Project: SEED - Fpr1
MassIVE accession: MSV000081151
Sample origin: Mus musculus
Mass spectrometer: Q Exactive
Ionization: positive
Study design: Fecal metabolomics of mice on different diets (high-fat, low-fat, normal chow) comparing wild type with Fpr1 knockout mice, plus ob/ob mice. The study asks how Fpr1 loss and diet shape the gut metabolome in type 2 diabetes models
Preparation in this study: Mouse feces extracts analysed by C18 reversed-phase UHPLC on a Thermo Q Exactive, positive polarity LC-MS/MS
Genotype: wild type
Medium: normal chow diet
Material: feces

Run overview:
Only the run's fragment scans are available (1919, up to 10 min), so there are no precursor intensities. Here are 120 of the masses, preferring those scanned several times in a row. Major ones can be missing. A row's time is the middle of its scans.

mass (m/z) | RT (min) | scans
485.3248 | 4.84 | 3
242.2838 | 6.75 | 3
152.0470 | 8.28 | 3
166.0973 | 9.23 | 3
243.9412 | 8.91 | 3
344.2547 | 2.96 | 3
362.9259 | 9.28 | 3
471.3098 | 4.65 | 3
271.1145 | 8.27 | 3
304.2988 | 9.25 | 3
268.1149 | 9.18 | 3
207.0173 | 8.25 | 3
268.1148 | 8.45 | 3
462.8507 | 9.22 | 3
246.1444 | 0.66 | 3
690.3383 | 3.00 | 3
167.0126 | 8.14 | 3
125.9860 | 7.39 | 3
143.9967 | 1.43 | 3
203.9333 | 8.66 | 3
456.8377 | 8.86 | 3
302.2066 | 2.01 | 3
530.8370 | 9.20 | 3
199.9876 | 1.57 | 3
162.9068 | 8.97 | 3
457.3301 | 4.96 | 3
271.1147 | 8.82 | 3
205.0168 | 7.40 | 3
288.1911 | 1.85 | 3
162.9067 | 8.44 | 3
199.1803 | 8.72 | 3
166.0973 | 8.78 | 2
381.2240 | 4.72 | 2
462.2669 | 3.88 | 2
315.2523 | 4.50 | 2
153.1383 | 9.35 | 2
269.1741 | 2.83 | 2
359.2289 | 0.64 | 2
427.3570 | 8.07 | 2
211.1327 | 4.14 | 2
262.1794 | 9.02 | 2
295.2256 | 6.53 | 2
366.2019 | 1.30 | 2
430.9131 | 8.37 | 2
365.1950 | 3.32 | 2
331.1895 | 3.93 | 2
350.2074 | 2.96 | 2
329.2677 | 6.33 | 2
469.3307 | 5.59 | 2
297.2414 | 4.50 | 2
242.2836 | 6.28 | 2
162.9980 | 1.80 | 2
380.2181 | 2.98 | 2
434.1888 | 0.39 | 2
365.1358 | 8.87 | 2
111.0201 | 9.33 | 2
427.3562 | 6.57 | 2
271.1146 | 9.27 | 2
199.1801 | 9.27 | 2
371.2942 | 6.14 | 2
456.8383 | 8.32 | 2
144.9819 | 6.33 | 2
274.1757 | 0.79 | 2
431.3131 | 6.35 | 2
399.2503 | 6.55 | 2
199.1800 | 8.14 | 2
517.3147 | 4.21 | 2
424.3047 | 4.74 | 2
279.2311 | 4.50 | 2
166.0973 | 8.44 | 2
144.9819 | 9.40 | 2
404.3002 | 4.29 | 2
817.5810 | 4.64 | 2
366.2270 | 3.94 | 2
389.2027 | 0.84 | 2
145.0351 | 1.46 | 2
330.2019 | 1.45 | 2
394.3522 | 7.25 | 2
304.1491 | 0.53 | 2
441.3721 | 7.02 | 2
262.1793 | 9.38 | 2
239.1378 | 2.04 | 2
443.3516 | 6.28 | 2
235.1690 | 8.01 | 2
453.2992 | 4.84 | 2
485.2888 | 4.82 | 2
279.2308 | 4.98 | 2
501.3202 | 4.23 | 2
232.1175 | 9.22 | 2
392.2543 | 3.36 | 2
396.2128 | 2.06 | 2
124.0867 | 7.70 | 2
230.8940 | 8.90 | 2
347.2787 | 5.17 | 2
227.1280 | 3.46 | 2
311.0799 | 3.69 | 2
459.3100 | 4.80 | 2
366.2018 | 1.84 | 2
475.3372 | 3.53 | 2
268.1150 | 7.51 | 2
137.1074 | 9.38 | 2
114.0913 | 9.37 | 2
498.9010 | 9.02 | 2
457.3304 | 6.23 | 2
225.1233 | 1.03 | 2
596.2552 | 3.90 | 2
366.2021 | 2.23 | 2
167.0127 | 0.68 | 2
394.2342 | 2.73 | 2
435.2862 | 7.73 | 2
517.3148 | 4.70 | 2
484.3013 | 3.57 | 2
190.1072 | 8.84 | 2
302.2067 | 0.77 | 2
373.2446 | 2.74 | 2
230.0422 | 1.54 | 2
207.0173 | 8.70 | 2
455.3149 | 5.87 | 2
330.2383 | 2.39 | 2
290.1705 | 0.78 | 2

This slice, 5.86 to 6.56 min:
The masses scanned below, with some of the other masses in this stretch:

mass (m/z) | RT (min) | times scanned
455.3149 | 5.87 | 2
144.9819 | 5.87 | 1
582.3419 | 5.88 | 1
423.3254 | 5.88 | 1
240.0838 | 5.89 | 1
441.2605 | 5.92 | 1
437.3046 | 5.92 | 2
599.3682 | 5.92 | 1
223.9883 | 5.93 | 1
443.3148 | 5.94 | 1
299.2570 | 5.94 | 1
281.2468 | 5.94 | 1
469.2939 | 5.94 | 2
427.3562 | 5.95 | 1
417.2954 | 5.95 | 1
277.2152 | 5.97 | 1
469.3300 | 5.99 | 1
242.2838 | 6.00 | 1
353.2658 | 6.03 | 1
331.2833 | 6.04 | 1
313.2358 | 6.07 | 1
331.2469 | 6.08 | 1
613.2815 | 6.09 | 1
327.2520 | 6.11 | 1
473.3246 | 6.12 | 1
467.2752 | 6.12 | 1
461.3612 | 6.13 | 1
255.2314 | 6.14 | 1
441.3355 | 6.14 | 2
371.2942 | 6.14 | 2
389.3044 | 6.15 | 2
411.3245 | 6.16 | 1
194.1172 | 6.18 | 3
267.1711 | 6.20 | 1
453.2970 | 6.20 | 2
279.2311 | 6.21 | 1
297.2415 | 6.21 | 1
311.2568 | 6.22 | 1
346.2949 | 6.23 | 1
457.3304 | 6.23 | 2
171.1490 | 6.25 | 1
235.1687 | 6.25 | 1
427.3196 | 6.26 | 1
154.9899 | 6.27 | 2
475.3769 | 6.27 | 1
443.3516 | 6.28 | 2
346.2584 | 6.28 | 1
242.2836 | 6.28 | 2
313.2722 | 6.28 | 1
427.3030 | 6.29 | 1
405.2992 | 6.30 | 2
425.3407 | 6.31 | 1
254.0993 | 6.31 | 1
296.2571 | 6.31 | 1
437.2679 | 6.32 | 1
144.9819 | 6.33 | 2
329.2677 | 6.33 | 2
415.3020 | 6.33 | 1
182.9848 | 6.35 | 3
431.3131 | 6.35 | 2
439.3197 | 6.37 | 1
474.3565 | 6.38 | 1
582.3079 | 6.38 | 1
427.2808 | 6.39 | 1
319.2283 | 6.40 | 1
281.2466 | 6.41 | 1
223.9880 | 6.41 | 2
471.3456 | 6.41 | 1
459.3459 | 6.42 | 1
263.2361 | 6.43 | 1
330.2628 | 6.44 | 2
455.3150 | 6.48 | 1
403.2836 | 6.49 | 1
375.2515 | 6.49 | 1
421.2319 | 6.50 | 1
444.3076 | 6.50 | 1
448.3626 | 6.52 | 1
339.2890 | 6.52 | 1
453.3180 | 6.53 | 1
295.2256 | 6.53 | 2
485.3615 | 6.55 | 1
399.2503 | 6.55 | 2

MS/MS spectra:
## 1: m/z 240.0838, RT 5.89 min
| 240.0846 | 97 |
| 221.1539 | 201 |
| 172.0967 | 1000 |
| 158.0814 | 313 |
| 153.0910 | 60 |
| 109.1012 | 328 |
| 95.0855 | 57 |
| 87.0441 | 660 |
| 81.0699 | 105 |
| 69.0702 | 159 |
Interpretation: C11H14NO5+; most likely C11H13NO5 as [M+H]+. No structure assigned. Estimated probability 0.70.
Assigned peaks:
  m/z 69.0702 C5H9+
  m/z 81.0699 C6H9+
  m/z 87.0441 C4H7O2+
  m/z 95.0855 C7H11+
  m/z 109.1012 C8H13+
  m/z 153.0910 C9H13O2+ (C2HNO3 lost)
  m/z 158.0814 C7H12NO3+ (C4H2O2 lost)
  m/z 240.0846 precursor

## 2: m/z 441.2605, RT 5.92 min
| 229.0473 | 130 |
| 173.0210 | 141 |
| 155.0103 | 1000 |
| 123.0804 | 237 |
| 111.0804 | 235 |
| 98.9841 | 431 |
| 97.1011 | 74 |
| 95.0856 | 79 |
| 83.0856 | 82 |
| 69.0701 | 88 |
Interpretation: Tentatively the lipid LPG O-14:1 (C20H41O8P, [M+H]+). Estimated probability 0.61.
Assigned peaks:
  m/z 69.0701 C5H9+
  m/z 83.0856 C6H11+
  m/z 95.0856 C7H11+
  m/z 97.1011 C7H13+
  m/z 98.9841 H4O4P+
  m/z 111.0804 C7H11O+
  m/z 123.0804 C8H11O+
  m/z 155.0103 C3H8O5P+
  m/z 173.0210 C3H10O6P+
  m/z 229.0473 C6H14O7P+

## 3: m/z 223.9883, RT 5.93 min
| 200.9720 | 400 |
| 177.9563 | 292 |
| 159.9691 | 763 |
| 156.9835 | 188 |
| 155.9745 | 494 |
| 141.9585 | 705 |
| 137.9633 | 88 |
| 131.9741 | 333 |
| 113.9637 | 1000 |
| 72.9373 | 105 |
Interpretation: Likely inorganic or metal-containing ion. Estimated probability 0.80.

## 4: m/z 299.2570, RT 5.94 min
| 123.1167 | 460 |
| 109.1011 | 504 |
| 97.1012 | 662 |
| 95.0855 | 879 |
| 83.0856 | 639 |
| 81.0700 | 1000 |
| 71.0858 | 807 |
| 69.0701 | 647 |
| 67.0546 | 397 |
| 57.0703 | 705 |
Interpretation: C18H35O3+; most likely C18H34O3 as [M+H]+. No structure assigned. Estimated probability 0.84. Likely class: Fatty Acyls.
Assigned peaks:
  m/z 57.0703 C4H9+
  m/z 67.0546 C5H7+
  m/z 69.0701 C5H9+
  m/z 71.0858 C5H11+
  m/z 81.0700 C6H9+
  m/z 83.0856 C6H11+
  m/z 95.0855 C7H11+
  m/z 97.1012 C7H13+
  m/z 109.1011 C8H13+
  m/z 123.1167 C9H15+

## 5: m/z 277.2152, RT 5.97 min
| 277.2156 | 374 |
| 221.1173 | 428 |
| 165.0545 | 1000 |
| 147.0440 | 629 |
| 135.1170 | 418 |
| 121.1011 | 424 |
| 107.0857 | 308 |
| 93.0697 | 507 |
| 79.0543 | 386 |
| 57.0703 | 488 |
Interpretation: Ion formula C18H29O2+; adduct and structure open. Estimated probability 0.99.
Assigned peaks:
  m/z 57.0703 C4H9+
  m/z 79.0543 C6H7+
  m/z 93.0697 C7H9+
  m/z 107.0857 C8H11+
  m/z 121.1011 C9H13+
  m/z 135.1170 C10H15+
  m/z 277.2156 precursor

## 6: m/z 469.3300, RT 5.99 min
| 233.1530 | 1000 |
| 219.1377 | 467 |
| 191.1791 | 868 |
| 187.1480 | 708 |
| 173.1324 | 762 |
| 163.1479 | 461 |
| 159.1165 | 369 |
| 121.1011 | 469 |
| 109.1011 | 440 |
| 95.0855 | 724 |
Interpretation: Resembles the [M+H-H2O]+ spectrum of Asiatic Acid (CC1CCC2(C(=O)O)CCC3(C)C(=CCC4C5(C)CC(O)C(O)C(C)(CO)C5CCC43C)C2C1C, m/z 471.3469); the precursor differs by -H2. Ion formula C30H45O4+. Treat the relationship as a lead only.
Assigned peaks:
  m/z 95.0855 C7H11+
  m/z 109.1011 C8H13+
  m/z 121.1011 C9H13+
  m/z 159.1165 C12H15+
  m/z 163.1479 C12H19+
  m/z 173.1324 C13H17+
  m/z 187.1480 C14H19+
  m/z 191.1791 C14H23+

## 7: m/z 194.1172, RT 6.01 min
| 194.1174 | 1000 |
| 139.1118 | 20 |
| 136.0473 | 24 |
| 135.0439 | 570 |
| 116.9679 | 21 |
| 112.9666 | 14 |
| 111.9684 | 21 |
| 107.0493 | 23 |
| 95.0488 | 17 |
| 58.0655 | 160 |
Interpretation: [M]+ of C11H16NO2; best candidate, uncertain: (4-carboxyphenyl)methyl-trimethylazanium, C[N+](C)(C)Cc1ccc(C(=O)O)cc1. Estimated probability 0.58.
Assigned peaks:
  m/z 58.0655 C3H8N+
  m/z 107.0493 C7H7O+ (C4H9NO lost)
  m/z 135.0439 C8H7O2+ (C3H9N lost)
  m/z 194.1174 precursor
Structure candidates for C11H16NO2 [M]+, most likely first:
  (4-carboxyphenyl)methyl-trimethylazanium, C[N+](C)(C)Cc1ccc(C(=O)O)cc1 0.58
  (3-carboxyphenyl)methyl-trimethylazanium, C[N+](C)(C)Cc1cccc(C(=O)O)c1 0.06
  none of these 0.36

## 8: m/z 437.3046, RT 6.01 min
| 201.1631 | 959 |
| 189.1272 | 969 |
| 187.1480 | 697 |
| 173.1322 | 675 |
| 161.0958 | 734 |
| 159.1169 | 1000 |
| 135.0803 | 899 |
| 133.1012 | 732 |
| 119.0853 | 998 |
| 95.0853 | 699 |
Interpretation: Ion formula C29H41O3+; adduct and structure open. Estimated probability 1.00.
Assigned peaks:
  m/z 95.0853 C7H11+
  m/z 119.0853 C9H11+
  m/z 133.1012 C10H13+
  m/z 135.0803 C9H11O+
  m/z 159.1169 C12H15+
  m/z 161.0958 C11H13O+
  m/z 173.1322 C13H17+
  m/z 187.1480 C14H19+
  m/z 189.1272 C13H17O+
  m/z 201.1631 C15H21+

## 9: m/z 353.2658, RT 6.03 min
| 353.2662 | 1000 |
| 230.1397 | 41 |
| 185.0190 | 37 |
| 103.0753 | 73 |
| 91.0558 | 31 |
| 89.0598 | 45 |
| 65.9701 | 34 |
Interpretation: Ion formula C19H38NaO4+; adduct and structure open. This ion alone may not settle the call.

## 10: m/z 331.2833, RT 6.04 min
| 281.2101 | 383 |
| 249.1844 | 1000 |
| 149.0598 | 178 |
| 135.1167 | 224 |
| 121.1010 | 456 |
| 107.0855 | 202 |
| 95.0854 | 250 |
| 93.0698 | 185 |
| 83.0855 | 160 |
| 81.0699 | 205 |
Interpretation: C19H39O4+; most likely C19H38O4 as [M+H]+. No structure assigned. Estimated probability 0.98. Likely class: Fatty Acyls.
Assigned peaks:
  m/z 81.0699 C6H9+
  m/z 83.0855 C6H11+
  m/z 93.0698 C7H9+
  m/z 95.0854 C7H11+
  m/z 107.0855 C8H11+
  m/z 121.1010 C9H13+
  m/z 135.1167 C10H15+
Structure candidates for C19H38O4 [M+H]+, most likely first:
  methyl 10,18-dihydroxyoctadecanoate, COC(=O)CCCCCCCCC(O)CCCCCCCCO 0.19
  methyl 9,18-dihydroxyoctadecanoate, COC(=O)CCCCCCCC(O)CCCCCCCCCO 0.14
  methyl 9,10-dihydroxyoctadecanoate, CCCCCCCCC(O)C(O)CCCCCCCC(=O)OC 0.04
  none of these 0.63

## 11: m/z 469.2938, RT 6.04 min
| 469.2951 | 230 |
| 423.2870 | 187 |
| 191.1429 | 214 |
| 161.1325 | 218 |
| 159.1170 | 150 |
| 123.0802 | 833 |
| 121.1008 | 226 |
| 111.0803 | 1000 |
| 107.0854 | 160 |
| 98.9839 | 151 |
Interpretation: Ion formula C29H41O5+; adduct and structure open. Estimated probability 0.99.
Assigned peaks:
  m/z 107.0854 C8H11+
  m/z 111.0803 C7H11O+
  m/z 121.1008 C9H13+
  m/z 123.0802 C8H11O+
  m/z 159.1170 C12H15+
  m/z 161.1325 C12H17+
  m/z 191.1429 C13H19O+
  m/z 423.2870 C28H39O3+ (CH2O2 lost)
  m/z 469.2951 precursor

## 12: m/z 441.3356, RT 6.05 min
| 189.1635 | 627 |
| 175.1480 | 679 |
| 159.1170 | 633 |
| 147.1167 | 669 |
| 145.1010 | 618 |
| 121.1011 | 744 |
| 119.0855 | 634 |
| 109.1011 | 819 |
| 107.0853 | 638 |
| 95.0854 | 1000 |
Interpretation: Ion formula C29H45O3+; adduct and structure open. Estimated probability 1.00.
Assigned peaks:
  m/z 95.0854 C7H11+
  m/z 107.0853 C8H11+
  m/z 109.1011 C8H13+
  m/z 119.0855 C9H11+
  m/z 121.1011 C9H13+
  m/z 145.1010 C11H13+
  m/z 147.1167 C11H15+
  m/z 159.1170 C12H15+
  m/z 175.1480 C13H19+
  m/z 189.1635 C14H21+

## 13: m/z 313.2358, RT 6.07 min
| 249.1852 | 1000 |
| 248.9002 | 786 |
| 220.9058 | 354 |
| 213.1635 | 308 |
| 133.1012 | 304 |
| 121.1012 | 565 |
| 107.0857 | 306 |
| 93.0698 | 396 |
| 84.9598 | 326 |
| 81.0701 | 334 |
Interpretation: Best ion formula, uncertain: C18H33O4+. This ion alone may not settle the call. Estimated probability 0.81.
Assigned peaks:
  m/z 81.0701 C6H9+
  m/z 93.0698 C7H9+
  m/z 107.0857 C8H11+
  m/z 121.1012 C9H13+
  m/z 133.1012 C10H13+
  m/z 213.1635 C16H21+
  m/z 249.1852 C16H25O2+

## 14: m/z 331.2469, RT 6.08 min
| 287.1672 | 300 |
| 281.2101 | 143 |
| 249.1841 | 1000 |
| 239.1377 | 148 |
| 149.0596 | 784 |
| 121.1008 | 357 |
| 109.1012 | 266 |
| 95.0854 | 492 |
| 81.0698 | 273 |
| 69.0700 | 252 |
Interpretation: C18H35O5+; most likely C18H34O5 as [M+H]+. No structure assigned. Estimated probability 0.87. Likely class: Fatty Acyls.
Assigned peaks:
  m/z 69.0700 C5H9+
  m/z 81.0698 C6H9+
  m/z 95.0854 C7H11+
  m/z 109.1012 C8H13+
  m/z 121.1008 C9H13+
  m/z 149.0596 C9H9O2+
  m/z 249.1841 C16H25O2+
  m/z 281.2101 C17H29O3+
Structure candidates for C18H34O5 [M+H]+, most likely first:
  COC(=O)CCCCCCCC(O)CCCCCCC(=O)OC (in silico) 0.13
  none of these 0.87

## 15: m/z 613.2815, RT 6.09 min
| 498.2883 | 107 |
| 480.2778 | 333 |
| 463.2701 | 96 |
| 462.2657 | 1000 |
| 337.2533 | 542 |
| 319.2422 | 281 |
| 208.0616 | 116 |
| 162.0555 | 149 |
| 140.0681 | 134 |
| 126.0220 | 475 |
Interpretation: [M+NH4]+ of C26H45NO10S2; a weak lead is 3-Sulfocholyltaurine, CC(CCC(=O)NCCS(=O)(=O)O)C1CCC2C3C(O)CC4CC(OS(=O)(=O)O)CCC4(C)C3CC(O)C12C or something close to it. Estimated probability 0.52. Likely class: Steroids and steroid derivatives.
Assigned peaks:
  m/z 126.0220 C2H8NO3S+
  m/z 162.0555 C9H8NO2+
  m/z 480.2778 C22H42NO10+
Structure candidates for C26H45NO10S2 [M+NH4]+, most likely first:
  3-Sulfocholyltaurine, CC(CCC(=O)NCCS(=O)(=O)O)C1CCC2C3C(O)CC4CC(OS(=O)(=O)O)CCC4(C)C3CC(O)C12C 0.28
  CC(CCC(=O)NCCS(=O)(=O)O)C1CCC2C3C(OS(=O)(=O)O)CC4CC(O)CCC4(C)C3CC(O)C12C 0.14
  CC(CCC(=O)NCCS(=O)(=O)O)C1CCC2C3C(O)CC4CC(O)CCC4(C)C3CC(OS(=O)(=O)O)C12C (in silico) 0.03
  none of these 0.55

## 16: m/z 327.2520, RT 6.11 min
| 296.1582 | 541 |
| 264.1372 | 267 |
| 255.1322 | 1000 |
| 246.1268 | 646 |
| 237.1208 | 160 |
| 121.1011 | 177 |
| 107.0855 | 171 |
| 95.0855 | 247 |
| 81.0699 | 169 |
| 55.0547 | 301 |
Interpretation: C19H35O4+; most likely C19H34O4 as [M+H]+. No structure assigned. Some main peaks are unassigned, so the spectrum may be mixed.

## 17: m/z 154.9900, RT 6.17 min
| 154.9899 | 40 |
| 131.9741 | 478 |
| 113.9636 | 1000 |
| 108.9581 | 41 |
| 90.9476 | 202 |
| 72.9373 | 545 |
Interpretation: Likely inorganic or metal-containing ion. Estimated probability 0.80.

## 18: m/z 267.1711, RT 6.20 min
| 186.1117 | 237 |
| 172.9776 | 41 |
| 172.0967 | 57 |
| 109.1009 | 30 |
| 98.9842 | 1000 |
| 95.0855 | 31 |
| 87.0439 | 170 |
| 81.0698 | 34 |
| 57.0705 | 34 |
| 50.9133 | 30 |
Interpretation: [M+H]+ of C12H27O4P; best candidate, uncertain: Tributyl phosphate, CCCCOP(=O)(OCCCC)OCCCC. Estimated probability 0.54. Likely class: Organic phosphoric acids and derivatives.
Assigned peaks:
  m/z 98.9842 H4O4P+
Structure candidates for C12H27O4P [M+H]+, most likely first:
  Tributyl phosphate, CCCCOP(=O)(OCCCC)OCCCC 0.54
  Triisobutyl phosphate, CC(C)COP(=O)(OCC(C)C)OCC(C)C 0.04
  none of these 0.42

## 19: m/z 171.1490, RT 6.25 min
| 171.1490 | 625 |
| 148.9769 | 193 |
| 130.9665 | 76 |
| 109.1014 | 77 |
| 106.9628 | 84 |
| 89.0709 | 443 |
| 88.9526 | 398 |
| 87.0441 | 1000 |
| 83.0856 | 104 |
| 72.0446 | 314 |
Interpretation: C9H19N2O+; most likely C9H18N2O as [M+H]+. No structure assigned. Some main peaks are unassigned, so the spectrum may be mixed.

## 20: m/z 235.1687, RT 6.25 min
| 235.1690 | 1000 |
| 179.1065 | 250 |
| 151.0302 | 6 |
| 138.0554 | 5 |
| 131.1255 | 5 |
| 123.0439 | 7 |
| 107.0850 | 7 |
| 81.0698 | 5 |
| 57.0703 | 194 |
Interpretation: Likely 3,5-Ditert-butyl-4-hydroxybenzaldehyde, CC(C)(C)c1cc(C=O)cc(C(C)(C)C)c1O (C15H22O2, [M+H]+). Estimated probability 0.88.
Assigned peaks:
  m/z 57.0703 C4H9+ (piece *C(C)(C)C)
  m/z 179.1065 C11H15O2+ (piece *c1cc(C=O)cc(C(C)(C)C)c1O)
  m/z 235.1690 precursor
Structure candidates for C15H22O2 [M+H]+, most likely first:
  3,5-Ditert-butyl-4-hydroxybenzaldehyde, CC(C)(C)c1cc(C=O)cc(C(C)(C)C)c1O 0.88
  3,5-Di-tert-butylsalicylaldehyde, CC(C)(C)c1cc(C=O)c(O)c(C(C)(C)C)c1 0.06
  none of these 0.06

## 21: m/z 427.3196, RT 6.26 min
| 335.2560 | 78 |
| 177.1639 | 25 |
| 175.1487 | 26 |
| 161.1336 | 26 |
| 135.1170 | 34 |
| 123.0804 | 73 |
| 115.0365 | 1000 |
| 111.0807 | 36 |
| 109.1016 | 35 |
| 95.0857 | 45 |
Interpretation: Best ion formula, uncertain: C28H43O3+. The call may need more than this one scan.

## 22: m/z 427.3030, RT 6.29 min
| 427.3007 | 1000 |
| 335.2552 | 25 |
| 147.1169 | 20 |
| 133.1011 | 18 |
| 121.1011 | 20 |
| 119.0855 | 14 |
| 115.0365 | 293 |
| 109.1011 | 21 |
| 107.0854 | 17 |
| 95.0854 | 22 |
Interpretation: C22H44NaO6+; most likely C22H44O6 as [M+Na]+. No structure assigned. A better scan would help confirm this. Estimated probability 0.88.
Assigned peaks:
  m/z 95.0854 C7H11+
  m/z 107.0854 C8H11+
  m/z 109.1011 C8H13+
  m/z 115.0365 C3H8NaO3+
  m/z 119.0855 C9H11+
  m/z 121.1011 C9H13+
  m/z 133.1011 C10H13+
  m/z 147.1169 C11H15+
  m/z 335.2552 C19H36NaO3+ (C3H8O3 lost)
  m/z 427.3007 precursor

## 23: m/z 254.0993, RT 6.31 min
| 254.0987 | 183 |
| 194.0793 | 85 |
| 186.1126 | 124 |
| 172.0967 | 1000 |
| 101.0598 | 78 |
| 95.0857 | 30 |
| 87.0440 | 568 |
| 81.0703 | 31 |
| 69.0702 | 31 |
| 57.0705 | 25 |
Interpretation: [M+Na]+ of C10H17NO5; best candidate, uncertain: 2-[acetyl(2-acetyloxyethyl)amino]ethyl acetate, CC(=O)OCCN(CCOC(C)=O)C(C)=O. Estimated probability 0.64. Likely class: Carboxylic acids and derivatives.
Assigned peaks:
  m/z 87.0440 C4H7O2+
  m/z 101.0598 C5H9O2+
  m/z 172.0967 C8H14NO3+ (C2H3NaO2 lost)
  m/z 186.1126 C9H16NO3+ (CHNaO2 lost)
  m/z 194.0793 C8H13NNaO3+ (C2H4O2 lost)
  m/z 254.0987 precursor
Structure candidates for C10H17NO5 [M+Na]+, most likely first:
  2-[acetyl(2-acetyloxyethyl)amino]ethyl acetate, CC(=O)OCCN(CCOC(C)=O)C(C)=O 0.64
  none of these 0.36

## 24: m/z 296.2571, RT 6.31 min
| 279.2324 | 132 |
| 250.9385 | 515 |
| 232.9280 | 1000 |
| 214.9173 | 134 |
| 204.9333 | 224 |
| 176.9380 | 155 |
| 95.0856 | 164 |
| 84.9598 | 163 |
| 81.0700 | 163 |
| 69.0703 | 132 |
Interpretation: Low-mass fragments fit 95.0856 C7H11+, 81.0700 C6H9+, 69.0703 C5H9+. No confident formula. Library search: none.

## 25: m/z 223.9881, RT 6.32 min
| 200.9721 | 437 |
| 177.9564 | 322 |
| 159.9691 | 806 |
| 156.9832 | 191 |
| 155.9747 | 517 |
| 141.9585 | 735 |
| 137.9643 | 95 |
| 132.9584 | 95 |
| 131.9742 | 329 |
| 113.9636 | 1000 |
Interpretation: Likely inorganic or metal-containing ion. Estimated probability 0.80.

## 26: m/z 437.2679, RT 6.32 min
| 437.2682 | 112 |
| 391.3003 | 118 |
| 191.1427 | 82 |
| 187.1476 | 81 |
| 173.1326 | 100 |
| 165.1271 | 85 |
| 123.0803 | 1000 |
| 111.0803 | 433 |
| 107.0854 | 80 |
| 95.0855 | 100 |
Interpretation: Best ion formula, uncertain: C28H37O4+. Estimated probability 0.58.
Assigned peaks:
  m/z 95.0855 C7H11+
  m/z 107.0854 C8H11+
  m/z 111.0803 C7H11O+
  m/z 123.0803 C8H11O+
  m/z 165.1271 C11H17O+
  m/z 173.1326 C13H17+
  m/z 187.1476 C14H19+
  m/z 191.1427 C13H19O+
  m/z 437.2682 precursor
Structure candidates for C28H38O5 [M+H-H2O]+, most likely first:
  Jaborosalactone A, CC1=C(CO)C(=O)OC(C(C)C2CCC3C4CC5OC56CC=CC(=O)C6(C)C4CCC23C)C1 0.14
  none of these 0.86

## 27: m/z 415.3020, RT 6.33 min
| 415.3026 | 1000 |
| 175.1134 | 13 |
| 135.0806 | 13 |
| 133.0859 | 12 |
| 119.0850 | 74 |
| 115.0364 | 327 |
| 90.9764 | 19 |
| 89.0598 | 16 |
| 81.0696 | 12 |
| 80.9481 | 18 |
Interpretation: C21H44NaO6+; most likely C21H44O6 as [M+Na]+. No structure assigned. This ion alone may not settle the call. Estimated probability 0.84.
Assigned peaks:
  m/z 115.0364 C3H8NaO3+
  m/z 119.0850 C9H11+
  m/z 135.0806 C9H11O+
  m/z 415.3026 precursor

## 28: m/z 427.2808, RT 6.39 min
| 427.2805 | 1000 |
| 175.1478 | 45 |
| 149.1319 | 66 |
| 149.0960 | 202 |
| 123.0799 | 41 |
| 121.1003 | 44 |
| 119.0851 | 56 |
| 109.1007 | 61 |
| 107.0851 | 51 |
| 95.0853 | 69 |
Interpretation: Best ion formula, uncertain: C25H40NaO4+. Estimated probability 0.50.
Assigned peaks:
  m/z 95.0853 C7H11+
  m/z 107.0851 C8H11+
  m/z 109.1007 C8H13+
  m/z 119.0851 C9H11+
  m/z 121.1003 C9H13+
  m/z 123.0799 C8H11O+
  m/z 149.0960 C10H13O+
  m/z 149.1319 C11H17+
  m/z 175.1478 C13H19+
  m/z 427.2805 precursor

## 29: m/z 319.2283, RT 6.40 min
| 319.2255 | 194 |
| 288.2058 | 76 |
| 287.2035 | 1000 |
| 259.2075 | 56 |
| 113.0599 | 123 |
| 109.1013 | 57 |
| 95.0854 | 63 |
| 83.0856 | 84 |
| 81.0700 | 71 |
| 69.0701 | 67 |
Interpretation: Best ion formula, uncertain: C20H31O3+. A better scan would help confirm this. Some main peaks are unassigned, so the spectrum may be mixed.

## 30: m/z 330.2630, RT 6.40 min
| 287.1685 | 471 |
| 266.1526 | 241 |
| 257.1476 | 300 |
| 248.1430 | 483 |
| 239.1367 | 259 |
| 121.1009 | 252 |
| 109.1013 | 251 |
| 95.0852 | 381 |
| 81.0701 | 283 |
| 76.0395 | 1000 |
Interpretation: C18H36NO4+; most likely C18H35NO4 as [M+H]+. No structure assigned. Estimated probability 0.95. Likely class: Carboxylic acids and derivatives.
Assigned peaks:
  m/z 76.0395 C2H6NO2+
  m/z 81.0701 C6H9+
  m/z 95.0852 C7H11+
  m/z 109.1013 C8H13+
  m/z 121.1009 C9H13+
Structure candidates for C18H35NO4 [M+H]+, most likely first:
  3-hydroxyhexadecanoyl glycine, CCCCCCCCCCCCCC(O)CC(=O)NCC(=O)O 0.10
  none of these 0.90

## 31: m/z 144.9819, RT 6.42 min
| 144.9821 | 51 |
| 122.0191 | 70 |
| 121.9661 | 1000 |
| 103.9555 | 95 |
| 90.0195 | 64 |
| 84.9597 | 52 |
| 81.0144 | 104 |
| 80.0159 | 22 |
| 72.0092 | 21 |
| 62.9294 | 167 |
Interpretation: Likely inorganic or metal-containing ion. Estimated probability 0.80.

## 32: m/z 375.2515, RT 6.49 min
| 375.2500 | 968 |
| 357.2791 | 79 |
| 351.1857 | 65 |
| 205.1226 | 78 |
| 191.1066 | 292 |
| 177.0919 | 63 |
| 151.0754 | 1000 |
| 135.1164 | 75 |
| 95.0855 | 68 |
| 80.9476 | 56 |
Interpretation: Ranked ion formulas (unconfirmed): C23H35O4+, score 0.61. The first would be C23H34O4 as [M+H]+. Under C23H35O4+: peaks explained: 205.1226 C13H17O2+, 191.1066 C12H15O2+, 177.0919 C11H13O2+, 151.0754 C9H11O2+, 135.1164 C10H15+, 95.0855 C7H11+. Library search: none.

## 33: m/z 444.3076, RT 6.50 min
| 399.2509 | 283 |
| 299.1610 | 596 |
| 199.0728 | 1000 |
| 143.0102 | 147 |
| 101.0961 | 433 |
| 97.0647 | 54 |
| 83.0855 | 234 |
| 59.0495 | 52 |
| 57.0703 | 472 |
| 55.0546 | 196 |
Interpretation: C20H47NO7P+; most likely C20H43O7P as [M+NH4]+. No structure assigned. Estimated probability 0.87. Likely class: Organic phosphoric acids and derivatives.
Assigned peaks:
  m/z 55.0546 C4H7+
  m/z 57.0703 C4H9+
  m/z 59.0495 C3H7O+
  m/z 83.0855 C6H11+
  m/z 97.0647 C6H9O+
  m/z 101.0961 C6H13O+
  m/z 143.0102 C2H8O5P+
  m/z 199.0728 C6H16O5P+
  m/z 299.1610 C12H28O6P+
  m/z 399.2509 C18H40O7P+ (C2H7N lost)

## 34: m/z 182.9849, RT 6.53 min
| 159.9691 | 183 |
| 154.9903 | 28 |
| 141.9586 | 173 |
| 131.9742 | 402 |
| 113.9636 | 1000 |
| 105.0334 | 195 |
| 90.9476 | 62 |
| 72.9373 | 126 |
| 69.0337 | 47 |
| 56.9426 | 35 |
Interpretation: Likely inorganic or metal-containing ion. Estimated probability 0.80.

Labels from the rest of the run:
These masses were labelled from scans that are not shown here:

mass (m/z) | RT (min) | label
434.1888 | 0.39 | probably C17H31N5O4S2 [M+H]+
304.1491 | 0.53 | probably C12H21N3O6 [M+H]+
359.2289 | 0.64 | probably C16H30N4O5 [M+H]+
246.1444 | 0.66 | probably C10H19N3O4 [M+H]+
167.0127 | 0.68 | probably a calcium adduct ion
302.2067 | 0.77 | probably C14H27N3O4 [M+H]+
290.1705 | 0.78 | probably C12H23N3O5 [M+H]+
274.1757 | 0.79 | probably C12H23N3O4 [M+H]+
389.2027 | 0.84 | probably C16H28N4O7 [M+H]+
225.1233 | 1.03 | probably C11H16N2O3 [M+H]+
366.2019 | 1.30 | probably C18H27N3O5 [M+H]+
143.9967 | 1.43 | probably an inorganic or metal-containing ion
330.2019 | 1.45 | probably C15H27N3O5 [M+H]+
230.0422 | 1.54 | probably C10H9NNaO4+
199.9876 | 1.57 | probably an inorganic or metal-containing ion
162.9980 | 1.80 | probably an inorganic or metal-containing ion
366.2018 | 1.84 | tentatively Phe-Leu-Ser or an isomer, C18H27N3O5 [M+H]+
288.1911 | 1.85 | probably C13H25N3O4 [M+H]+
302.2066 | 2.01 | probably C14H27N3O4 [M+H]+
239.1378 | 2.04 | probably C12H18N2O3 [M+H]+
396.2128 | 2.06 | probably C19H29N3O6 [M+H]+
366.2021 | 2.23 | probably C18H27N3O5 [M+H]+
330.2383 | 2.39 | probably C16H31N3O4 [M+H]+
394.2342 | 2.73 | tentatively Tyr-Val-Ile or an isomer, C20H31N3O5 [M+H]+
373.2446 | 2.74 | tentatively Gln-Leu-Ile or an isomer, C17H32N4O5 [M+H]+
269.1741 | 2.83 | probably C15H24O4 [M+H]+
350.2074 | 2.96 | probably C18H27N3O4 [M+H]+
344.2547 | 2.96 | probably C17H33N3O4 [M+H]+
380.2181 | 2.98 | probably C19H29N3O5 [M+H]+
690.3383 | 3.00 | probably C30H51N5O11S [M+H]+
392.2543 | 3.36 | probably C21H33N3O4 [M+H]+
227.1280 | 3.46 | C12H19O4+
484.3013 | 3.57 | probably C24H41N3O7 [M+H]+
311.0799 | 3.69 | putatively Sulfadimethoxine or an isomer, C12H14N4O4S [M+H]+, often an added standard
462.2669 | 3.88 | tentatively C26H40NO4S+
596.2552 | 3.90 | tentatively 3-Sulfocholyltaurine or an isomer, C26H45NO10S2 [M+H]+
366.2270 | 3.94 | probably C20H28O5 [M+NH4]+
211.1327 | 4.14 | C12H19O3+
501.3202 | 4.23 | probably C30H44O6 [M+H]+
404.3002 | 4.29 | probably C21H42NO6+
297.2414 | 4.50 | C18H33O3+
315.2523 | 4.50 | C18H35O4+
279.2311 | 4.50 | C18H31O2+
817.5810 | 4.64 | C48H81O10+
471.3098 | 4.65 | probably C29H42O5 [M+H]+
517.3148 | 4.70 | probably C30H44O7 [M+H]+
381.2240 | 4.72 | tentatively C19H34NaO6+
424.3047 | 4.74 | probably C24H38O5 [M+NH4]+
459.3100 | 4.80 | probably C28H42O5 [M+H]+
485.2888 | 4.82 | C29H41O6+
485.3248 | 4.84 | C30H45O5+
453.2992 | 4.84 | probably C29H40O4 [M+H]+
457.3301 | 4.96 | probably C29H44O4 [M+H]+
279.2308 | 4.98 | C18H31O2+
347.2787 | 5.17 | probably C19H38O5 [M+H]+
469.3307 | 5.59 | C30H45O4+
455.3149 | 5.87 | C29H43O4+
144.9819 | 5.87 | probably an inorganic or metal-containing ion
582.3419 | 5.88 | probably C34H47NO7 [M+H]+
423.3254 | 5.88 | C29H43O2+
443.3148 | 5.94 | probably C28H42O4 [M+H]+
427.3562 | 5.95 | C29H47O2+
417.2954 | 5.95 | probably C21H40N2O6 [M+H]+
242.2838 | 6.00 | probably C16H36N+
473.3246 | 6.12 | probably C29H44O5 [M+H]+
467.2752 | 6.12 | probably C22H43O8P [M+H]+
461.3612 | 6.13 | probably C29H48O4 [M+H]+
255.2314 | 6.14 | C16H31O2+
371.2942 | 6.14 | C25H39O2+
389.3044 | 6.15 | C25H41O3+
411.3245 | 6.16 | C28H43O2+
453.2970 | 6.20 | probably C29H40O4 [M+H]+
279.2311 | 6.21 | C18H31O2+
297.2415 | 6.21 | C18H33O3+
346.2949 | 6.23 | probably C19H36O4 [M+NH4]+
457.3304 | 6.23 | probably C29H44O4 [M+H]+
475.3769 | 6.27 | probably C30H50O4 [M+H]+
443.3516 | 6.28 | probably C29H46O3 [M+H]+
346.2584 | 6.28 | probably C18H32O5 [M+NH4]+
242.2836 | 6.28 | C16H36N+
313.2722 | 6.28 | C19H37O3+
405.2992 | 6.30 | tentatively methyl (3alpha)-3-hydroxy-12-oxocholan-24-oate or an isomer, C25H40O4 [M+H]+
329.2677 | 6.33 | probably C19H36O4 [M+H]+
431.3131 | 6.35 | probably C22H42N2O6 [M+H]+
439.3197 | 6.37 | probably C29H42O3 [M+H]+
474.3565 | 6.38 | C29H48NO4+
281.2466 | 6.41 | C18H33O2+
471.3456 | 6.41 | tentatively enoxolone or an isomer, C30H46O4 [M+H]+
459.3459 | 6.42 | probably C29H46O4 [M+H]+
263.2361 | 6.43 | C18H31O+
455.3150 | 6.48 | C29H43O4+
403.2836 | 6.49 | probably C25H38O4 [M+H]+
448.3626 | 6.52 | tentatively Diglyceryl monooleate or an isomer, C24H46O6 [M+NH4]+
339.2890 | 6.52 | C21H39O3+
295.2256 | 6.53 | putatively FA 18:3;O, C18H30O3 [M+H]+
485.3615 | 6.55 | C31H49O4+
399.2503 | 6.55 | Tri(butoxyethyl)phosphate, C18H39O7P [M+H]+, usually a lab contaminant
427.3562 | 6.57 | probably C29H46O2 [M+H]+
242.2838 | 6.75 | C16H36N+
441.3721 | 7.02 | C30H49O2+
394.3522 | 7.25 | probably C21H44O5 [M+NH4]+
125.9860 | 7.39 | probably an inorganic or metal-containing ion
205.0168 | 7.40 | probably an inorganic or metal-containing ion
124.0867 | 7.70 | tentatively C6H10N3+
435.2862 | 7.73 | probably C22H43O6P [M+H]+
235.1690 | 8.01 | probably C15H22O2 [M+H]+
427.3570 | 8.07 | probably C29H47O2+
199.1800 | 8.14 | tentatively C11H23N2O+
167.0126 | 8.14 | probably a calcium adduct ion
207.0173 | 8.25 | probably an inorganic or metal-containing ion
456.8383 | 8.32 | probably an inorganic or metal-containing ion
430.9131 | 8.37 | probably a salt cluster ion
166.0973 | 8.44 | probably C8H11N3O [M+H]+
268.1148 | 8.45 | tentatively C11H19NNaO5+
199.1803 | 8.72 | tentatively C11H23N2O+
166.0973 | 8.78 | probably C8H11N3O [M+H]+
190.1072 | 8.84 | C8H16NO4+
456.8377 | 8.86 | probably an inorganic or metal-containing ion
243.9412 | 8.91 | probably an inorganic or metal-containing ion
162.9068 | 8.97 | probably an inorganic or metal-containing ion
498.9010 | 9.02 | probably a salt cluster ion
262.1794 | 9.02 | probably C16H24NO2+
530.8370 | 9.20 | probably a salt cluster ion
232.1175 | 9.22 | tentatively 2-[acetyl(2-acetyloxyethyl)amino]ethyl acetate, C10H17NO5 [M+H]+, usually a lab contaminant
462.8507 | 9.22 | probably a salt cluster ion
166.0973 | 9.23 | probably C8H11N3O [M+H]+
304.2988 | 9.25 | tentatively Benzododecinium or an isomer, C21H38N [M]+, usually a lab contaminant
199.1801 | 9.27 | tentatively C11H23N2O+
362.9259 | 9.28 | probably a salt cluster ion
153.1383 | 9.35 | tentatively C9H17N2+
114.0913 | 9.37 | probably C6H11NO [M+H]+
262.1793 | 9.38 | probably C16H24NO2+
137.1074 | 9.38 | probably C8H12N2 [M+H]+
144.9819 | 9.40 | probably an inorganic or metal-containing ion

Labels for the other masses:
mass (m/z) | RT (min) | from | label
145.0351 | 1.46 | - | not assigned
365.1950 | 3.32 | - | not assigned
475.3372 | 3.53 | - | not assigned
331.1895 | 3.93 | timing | probably [M+H-H2O]+ of the molecule that gives 366.2270 (C20H28O5)
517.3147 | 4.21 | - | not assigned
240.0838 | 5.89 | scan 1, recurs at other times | probably C11H13NO5 [M+H]+ (perhaps background, or a peak's tail)
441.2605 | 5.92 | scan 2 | tentatively LPG O-14:1, C20H41O8P [M+H]+
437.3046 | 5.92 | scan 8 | C29H41O3+
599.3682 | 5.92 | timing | probably [M+NH4]+ of the molecule that gives 582.3419 (C34H47NO7)
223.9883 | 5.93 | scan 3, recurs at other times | probably an inorganic or metal-containing ion (perhaps background, or a peak's tail)
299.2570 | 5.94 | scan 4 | probably C18H34O3 [M+H]+
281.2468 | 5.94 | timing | probably [M+H-H2O]+ of the molecule that gives 299.2570 (C18H34O3)
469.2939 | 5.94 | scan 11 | C29H41O5+
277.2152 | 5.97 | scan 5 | C18H29O2+
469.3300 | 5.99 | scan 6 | C30H45O4+
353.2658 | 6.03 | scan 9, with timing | probably [M+Na]+ of the molecule that gives 331.2833 (C19H38O4)
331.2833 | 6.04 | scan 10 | probably C19H38O4 [M+H]+
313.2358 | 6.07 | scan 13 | tentatively C18H33O4+
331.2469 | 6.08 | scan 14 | probably C18H34O5 [M+H]+
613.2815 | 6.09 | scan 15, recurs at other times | tentatively 3-Sulfocholyltaurine or an isomer, C26H45NO10S2 [M+NH4]+ (perhaps background, or a peak's tail)
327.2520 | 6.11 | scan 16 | probably C19H34O4 [M+H]+ (the spectrum may be mixed)
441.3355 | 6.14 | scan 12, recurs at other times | C29H45O3+ (perhaps background, or a peak's tail)
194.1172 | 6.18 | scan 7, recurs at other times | tentatively (4-carboxyphenyl)methyl-trimethylazanium, C11H16NO2 [M]+, usually a lab contaminant (perhaps background, or a peak's tail)
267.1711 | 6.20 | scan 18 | tentatively Tributyl phosphate, C12H27O4P [M+H]+, usually a lab contaminant
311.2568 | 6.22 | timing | probably [M+H-H2O]+ of the molecule that gives 346.2949 (C19H36O4)
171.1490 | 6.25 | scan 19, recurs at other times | probably C9H18N2O [M+H]+ (the spectrum may be mixed) (perhaps background, or a peak's tail)
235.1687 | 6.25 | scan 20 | likely 3,5-Ditert-butyl-4-hydroxybenzaldehyde, C15H22O2 [M+H]+, usually a lab contaminant
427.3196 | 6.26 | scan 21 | tentatively C28H43O3+
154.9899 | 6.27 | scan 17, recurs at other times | probably an inorganic or metal-containing ion (perhaps background, or a peak's tail)
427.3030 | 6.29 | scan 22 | probably C22H44O6 [M+Na]+
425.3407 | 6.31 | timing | probably [M+H-H2O]+ of the molecule that gives 443.3516 (C29H46O3)
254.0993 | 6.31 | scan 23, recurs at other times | tentatively 2-[acetyl(2-acetyloxyethyl)amino]ethyl acetate, C10H17NO5 [M+Na]+, usually a lab contaminant (perhaps background, or a peak's tail)
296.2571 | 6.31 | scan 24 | not assigned
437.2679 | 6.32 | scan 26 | tentatively C28H37O4+
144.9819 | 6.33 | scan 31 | probably an inorganic or metal-containing ion
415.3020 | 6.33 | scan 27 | probably C21H44O6 [M+Na]+
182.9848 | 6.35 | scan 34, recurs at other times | probably an inorganic or metal-containing ion (perhaps background, or a peak's tail)
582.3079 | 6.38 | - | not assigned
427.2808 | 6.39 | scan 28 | tentatively C25H40NaO4+
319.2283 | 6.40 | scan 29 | tentatively C20H31O3+ (the spectrum may be mixed)
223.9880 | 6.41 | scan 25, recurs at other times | probably an inorganic or metal-containing ion (perhaps background, or a peak's tail)
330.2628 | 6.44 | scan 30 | probably C18H35NO4 [M+H]+
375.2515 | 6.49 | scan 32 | not assigned
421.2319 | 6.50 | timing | probably [M+Na]+ of the molecule that gives 399.2503 (Tri(butoxyethyl)phosphate), usually a lab contaminant
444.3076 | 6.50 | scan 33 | probably C20H43O7P [M+NH4]+
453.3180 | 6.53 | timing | probably [M+Na]+ of the molecule that gives 448.3626 (tentatively Diglyceryl monooleate or an isomer)
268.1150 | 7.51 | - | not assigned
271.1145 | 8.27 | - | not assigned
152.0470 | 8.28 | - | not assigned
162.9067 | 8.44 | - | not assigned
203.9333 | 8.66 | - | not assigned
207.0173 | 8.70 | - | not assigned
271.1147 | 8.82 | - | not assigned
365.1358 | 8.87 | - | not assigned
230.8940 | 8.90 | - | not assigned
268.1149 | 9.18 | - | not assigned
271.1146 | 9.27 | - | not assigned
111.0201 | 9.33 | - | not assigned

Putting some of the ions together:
- At 3.94 min, 2 masses probably come from one molecule, C20H28O5: 366.2270 [M+NH4]+ and 331.1895 [M+H-H2O]+.
- At 5.88 min, 2 masses probably come from one molecule, C34H47NO7: 582.3419 [M+H]+ and 599.3682 [M+NH4]+.
- At 5.94 min, 2 masses probably come from one molecule, C18H34O3: 299.2570 [M+H]+ and 281.2468 [M+H-H2O]+.
- At 6.04 min, 2 masses probably come from one molecule, C19H38O4: 331.2833 [M+H]+ and 353.2658 [M+Na]+.
- At 6.23 min, 2 masses probably come from one molecule, C19H36O4: 346.2949 [M+NH4]+ and 311.2568 [M+H-H2O]+.
- At 6.28 min, 2 masses probably come from one molecule, C29H46O3: 443.3516 [M+H]+ and 425.3407 [M+H-H2O]+.
- At 6.52 min, 2 masses probably come from one molecule, tentatively Diglyceryl monooleate or an isomer (C24H46O6): 448.3626 [M+NH4]+ and 453.3180 [M+Na]+.
- At 6.55 min, 2 masses probably come from one molecule, Tri(butoxyethyl)phosphate (C18H39O7P), usually a lab contaminant: 399.2503 [M+H]+ and 421.2319 [M+Na]+.